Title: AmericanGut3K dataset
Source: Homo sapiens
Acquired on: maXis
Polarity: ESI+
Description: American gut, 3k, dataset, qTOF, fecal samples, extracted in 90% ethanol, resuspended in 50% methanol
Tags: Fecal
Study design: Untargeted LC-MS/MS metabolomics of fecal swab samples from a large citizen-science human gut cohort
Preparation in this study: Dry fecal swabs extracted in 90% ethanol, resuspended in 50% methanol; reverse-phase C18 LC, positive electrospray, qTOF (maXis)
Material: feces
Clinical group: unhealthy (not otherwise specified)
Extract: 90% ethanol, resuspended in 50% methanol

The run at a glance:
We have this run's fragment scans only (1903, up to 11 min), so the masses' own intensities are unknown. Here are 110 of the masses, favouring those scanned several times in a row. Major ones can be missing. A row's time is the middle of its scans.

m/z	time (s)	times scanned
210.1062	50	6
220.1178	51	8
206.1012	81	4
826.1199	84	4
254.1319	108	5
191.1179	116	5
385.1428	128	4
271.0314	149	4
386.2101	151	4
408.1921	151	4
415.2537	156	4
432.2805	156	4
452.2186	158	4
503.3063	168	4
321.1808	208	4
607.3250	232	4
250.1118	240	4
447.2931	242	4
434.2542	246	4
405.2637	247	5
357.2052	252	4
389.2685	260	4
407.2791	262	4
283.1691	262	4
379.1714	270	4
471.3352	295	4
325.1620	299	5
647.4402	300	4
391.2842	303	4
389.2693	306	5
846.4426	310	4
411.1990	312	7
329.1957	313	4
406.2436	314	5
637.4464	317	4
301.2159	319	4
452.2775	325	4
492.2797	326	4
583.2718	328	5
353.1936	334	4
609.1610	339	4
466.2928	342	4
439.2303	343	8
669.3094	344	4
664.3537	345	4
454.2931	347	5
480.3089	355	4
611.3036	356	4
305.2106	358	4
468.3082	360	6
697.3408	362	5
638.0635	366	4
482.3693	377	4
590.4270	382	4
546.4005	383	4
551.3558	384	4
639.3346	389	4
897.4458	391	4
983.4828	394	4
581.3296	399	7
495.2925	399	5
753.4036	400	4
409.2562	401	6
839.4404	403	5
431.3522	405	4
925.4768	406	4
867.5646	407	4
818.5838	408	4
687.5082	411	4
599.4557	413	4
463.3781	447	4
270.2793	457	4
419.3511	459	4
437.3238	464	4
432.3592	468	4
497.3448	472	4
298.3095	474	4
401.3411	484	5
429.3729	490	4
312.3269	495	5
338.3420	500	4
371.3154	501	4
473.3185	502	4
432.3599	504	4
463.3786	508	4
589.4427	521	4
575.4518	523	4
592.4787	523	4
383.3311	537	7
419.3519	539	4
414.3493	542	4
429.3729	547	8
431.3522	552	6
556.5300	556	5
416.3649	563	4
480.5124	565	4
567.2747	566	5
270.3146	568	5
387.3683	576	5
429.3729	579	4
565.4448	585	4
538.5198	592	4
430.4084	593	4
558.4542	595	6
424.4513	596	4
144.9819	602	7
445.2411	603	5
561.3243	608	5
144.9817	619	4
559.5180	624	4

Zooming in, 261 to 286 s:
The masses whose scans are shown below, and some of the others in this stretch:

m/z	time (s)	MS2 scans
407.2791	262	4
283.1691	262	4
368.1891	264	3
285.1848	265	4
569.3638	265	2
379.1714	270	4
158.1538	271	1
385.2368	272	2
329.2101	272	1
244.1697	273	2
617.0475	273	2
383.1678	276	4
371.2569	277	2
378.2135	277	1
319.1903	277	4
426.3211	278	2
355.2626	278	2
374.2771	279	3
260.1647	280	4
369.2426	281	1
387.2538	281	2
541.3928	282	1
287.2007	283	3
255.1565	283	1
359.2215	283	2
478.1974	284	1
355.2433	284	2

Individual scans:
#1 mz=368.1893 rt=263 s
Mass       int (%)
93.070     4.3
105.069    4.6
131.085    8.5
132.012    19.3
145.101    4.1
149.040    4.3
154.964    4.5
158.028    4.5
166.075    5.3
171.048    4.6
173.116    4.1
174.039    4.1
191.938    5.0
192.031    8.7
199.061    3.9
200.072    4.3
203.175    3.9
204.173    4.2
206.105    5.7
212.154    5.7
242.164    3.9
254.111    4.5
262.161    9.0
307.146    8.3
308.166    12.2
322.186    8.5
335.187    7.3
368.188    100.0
Ion formula C19H30NO4S+; adduct and structure open. A better scan would help confirm this.

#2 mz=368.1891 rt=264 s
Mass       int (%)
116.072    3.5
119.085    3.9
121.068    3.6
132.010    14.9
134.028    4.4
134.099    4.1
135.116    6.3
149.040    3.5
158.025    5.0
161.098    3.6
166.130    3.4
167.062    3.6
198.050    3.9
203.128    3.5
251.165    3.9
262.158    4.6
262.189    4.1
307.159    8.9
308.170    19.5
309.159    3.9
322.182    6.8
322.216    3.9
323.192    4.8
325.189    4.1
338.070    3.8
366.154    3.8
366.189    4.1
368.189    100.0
Best ion formula, uncertain: C19H30NO4S+. A better scan would help confirm this.

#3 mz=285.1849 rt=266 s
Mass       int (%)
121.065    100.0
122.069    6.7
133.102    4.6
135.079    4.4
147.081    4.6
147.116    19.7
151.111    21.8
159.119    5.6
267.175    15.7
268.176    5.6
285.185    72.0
[M+H]+ of C19H24O2, probably Androsta-1,4-Dien-3,17-Dione, CC12C=CC(=O)C=C1CCC1C2CCC2(C)C(=O)CCC12. Class: Steroids and steroid derivatives.
Candidates for C19H24O2 [M+H]+, with the chance of each:
  Androsta-1,4-Dien-3,17-Dione, CC12C=CC(=O)C=C1CCC1C2CCC2(C)C(=O)CCC12, p=76%
  CC12CCC3C(CCC4=CC(=O)C=CC43C)C1CC(=O)C2, p=10%
  something else, p=14%
Fragment ions:
  121.065 = C8H9O+
  133.102 = C10H13+
  147.081 = C10H11O+
  147.116 = C11H15+
  151.111 = C10H15O+
  267.175 = C19H23O+ loss of H2O
  285.185 = C19H25O2+ precursor

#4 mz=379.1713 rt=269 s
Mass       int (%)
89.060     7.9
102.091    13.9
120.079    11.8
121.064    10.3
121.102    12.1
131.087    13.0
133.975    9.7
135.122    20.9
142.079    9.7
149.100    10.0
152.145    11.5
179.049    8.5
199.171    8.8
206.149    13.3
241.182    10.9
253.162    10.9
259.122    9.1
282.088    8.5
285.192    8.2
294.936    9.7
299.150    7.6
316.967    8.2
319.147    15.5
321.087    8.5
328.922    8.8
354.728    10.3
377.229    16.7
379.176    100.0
Small ions: 89.060 C4H9O2+. Commonly read as 89.060 (polyethylene glycol unit), though other structures fit.

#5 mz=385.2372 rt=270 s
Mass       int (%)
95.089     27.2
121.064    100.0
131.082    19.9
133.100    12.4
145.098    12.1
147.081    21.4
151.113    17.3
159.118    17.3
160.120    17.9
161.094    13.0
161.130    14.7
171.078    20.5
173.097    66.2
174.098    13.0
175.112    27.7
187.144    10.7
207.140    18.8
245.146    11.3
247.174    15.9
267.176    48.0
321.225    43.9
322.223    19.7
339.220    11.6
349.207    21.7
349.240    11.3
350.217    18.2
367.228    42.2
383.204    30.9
C24H33O4+; most likely C24H32O4 as [M+H]+. No structure assigned.

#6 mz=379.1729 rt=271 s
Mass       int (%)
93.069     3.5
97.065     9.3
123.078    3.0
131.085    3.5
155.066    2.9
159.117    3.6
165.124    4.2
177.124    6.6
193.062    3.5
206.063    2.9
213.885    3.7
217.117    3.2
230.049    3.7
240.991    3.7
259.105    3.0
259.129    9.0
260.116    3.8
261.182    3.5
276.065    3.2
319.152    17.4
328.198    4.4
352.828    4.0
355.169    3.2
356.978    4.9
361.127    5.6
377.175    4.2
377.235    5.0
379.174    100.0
Best ion formula, uncertain: C18H28NaO7+.

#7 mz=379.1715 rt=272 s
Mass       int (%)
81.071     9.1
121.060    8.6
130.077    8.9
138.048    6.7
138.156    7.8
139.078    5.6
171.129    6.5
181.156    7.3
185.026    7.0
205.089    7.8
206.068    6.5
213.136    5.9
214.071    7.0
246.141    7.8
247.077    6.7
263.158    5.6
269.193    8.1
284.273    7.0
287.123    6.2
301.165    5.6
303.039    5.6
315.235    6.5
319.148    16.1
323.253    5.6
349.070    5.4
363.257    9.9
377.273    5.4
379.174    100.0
Best ion formula, uncertain: C18H28NaO7+. A better scan would help confirm this.

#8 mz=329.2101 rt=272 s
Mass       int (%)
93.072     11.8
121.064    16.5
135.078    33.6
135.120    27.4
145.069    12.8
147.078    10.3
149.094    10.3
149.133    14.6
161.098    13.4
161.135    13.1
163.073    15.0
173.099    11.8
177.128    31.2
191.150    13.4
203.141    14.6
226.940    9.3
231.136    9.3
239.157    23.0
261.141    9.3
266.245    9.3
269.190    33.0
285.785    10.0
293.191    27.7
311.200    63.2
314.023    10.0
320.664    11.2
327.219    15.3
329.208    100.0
Ion formula C21H29O3+; adduct and structure open.

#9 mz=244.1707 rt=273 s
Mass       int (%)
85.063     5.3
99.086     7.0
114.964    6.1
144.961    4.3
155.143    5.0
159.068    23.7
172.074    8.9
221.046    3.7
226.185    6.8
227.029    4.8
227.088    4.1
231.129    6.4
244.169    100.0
Ion formula C16H22NO+; adduct and structure open. A better scan would help confirm this.

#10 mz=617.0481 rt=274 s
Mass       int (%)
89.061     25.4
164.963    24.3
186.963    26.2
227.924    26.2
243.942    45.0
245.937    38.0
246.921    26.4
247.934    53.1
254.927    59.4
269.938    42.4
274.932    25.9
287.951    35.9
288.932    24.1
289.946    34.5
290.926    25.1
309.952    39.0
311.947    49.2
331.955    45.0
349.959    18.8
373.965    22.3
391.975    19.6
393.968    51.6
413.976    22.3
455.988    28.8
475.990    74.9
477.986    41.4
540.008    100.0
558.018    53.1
Likely inorganic or metal-containing ion.

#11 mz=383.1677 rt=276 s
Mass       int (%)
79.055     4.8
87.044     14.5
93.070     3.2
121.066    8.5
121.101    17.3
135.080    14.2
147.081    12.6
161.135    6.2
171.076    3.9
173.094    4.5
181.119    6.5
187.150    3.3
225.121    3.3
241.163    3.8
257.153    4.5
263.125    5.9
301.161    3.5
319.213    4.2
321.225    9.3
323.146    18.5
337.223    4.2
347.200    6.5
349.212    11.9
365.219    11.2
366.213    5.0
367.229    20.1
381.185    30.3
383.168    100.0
Best ion formula, uncertain: C17H28NaO8+. A better scan would help confirm this.

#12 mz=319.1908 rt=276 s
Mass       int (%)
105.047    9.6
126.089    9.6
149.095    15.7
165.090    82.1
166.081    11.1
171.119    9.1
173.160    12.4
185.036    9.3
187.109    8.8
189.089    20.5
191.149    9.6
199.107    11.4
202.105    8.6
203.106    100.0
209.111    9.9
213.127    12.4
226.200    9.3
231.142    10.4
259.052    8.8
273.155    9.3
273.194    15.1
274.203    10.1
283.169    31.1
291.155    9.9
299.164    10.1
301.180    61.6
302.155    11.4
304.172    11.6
Tentative formulas, best first: C19H27O4+, score 0.93. If right, neutral C19H26O4, [M+H]+. Under C19H27O4+: assigned product ions: 301.180 C19H25O3+, 283.169 C19H23O2+, 213.127 C15H17O+, 203.106 C13H15O2+, 165.090 C10H13O2+, 149.095 C10H13O+. Precursor loses H2O to 301.180, 2 H2O to 283.169.

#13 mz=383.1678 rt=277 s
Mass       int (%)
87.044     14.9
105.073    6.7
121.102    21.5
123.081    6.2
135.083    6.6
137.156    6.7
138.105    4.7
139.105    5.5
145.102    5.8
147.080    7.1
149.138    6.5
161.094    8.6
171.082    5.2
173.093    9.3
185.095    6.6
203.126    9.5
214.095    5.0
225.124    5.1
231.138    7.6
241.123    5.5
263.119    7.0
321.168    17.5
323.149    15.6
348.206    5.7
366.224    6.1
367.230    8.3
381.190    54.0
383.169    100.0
Best ion formula, uncertain: C17H28NaO8+. A better scan would help confirm this.

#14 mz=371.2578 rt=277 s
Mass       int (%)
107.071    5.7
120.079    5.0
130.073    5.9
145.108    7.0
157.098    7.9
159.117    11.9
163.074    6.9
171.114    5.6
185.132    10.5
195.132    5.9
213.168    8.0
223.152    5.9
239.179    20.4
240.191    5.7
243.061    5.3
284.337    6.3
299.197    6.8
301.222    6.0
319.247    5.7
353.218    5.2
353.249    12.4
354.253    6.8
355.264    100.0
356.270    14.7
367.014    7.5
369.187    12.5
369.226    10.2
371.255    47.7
Ion formula C24H35O3+; adduct and structure open.

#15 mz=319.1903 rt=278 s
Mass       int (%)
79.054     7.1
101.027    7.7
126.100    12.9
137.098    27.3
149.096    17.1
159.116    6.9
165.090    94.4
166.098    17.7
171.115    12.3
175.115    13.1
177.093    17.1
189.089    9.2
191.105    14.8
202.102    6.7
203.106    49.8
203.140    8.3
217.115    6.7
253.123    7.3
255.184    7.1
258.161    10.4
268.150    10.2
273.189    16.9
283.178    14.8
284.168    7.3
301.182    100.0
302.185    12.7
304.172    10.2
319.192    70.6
Small ions: 159.116 C12H15+, 79.054 C6H7+.

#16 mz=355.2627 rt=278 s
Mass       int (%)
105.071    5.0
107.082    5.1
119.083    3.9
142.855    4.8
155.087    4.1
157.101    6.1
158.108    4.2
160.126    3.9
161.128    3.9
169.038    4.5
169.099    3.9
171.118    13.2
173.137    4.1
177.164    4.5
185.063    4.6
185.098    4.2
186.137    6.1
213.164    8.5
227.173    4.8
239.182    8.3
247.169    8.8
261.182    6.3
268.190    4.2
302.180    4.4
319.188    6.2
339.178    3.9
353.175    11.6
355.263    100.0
Best ion formula, uncertain: C24H35O2+.

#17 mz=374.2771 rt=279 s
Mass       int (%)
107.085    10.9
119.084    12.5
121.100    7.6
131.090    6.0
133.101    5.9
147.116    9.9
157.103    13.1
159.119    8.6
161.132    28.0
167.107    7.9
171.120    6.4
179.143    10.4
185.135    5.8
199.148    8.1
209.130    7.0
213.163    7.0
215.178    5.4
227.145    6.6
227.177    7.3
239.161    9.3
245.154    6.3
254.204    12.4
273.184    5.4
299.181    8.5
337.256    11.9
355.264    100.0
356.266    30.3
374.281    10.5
Best ion formula, uncertain: C24H37O3+. The selected precursor is its M+1 isotope peak.

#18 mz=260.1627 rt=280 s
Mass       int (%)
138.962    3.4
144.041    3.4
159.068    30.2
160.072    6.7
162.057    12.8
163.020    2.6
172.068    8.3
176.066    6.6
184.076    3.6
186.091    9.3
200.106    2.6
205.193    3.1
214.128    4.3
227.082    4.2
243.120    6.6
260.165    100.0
Best ion formula, uncertain: C16H22NO2+. A better scan would help confirm this.

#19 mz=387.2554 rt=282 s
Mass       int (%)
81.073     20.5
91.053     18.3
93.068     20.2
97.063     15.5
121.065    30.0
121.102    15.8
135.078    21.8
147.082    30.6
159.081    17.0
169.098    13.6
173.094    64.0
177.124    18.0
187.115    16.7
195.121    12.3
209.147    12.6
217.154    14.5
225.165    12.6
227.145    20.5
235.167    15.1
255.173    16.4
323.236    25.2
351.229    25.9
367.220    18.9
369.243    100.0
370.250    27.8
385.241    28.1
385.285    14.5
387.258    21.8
Ion formula C24H35O4+; adduct and structure open. A better scan would help confirm this.

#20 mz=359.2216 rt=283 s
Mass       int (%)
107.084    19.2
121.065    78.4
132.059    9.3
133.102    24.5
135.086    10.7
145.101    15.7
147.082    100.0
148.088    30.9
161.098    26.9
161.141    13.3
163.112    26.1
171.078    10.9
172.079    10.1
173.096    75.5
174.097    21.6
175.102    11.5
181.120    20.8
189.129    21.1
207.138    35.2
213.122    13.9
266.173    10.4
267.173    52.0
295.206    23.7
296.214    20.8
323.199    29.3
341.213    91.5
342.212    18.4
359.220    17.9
C22H31O4+; most likely C22H30O4 as [M+H]+. No structure assigned.

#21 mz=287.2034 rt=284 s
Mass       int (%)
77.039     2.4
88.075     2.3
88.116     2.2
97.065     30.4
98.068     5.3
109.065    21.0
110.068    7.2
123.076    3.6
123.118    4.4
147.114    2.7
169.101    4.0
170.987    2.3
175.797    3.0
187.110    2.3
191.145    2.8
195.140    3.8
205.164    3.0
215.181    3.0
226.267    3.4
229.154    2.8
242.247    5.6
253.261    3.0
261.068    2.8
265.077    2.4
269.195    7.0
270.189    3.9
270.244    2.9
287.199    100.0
Tentative formulas, best first: C16H31O2S+, score 0.09. Small ions: 88.075 C4H10NO+.

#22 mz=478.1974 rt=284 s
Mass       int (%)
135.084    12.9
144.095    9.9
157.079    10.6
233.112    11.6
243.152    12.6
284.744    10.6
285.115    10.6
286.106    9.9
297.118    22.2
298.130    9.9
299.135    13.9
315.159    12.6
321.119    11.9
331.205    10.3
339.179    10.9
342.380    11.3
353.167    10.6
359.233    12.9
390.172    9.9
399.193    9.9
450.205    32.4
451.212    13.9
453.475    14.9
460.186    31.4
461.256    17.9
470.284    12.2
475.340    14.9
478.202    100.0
Tentative formulas, best first: C21H33N3NaO6S+, score 0.10. Precursor loses H2O to 460.186.

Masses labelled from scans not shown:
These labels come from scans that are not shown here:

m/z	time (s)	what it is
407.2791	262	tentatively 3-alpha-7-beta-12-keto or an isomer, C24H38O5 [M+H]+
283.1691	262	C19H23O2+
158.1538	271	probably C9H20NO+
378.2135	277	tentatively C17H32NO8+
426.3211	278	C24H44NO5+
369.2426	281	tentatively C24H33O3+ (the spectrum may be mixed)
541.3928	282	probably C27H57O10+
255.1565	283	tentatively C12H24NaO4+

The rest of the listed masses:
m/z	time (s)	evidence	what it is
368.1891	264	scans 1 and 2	probably C19H30NO4S+
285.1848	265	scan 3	likely Androsta-1,4-Dien-3,17-Dione, C19H24O2 [M+H]+
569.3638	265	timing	probably [2M+H]+ of the molecule that gives 285.1848 (likely Androsta-1,4-Dien-3,17-Dione)
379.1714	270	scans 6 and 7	tentatively C18H28NaO7+
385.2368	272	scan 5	probably C24H32O4 [M+H]+
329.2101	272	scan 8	probably C21H29O3+
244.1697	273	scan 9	probably C16H22NO+
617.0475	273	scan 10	probably an inorganic or metal-containing ion
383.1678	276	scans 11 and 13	tentatively C17H28NaO8+
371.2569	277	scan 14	probably C24H35O3+
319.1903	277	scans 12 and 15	not assigned
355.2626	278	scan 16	tentatively C24H35O2+
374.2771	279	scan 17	perhaps an isotope peak of C24H37O3+
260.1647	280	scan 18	tentatively C16H22NO2+
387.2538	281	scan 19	probably C24H35O4+
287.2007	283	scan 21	not assigned
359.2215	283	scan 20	probably C22H30O4 [M+H]+
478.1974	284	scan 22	not assigned
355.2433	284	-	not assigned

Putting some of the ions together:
- At 265 s, 2 masses probably come from one molecule, likely Androsta-1,4-Dien-3,17-Dione (C19H24O2): 285.1848 [M+H]+ and 569.3638 [2M+H]+.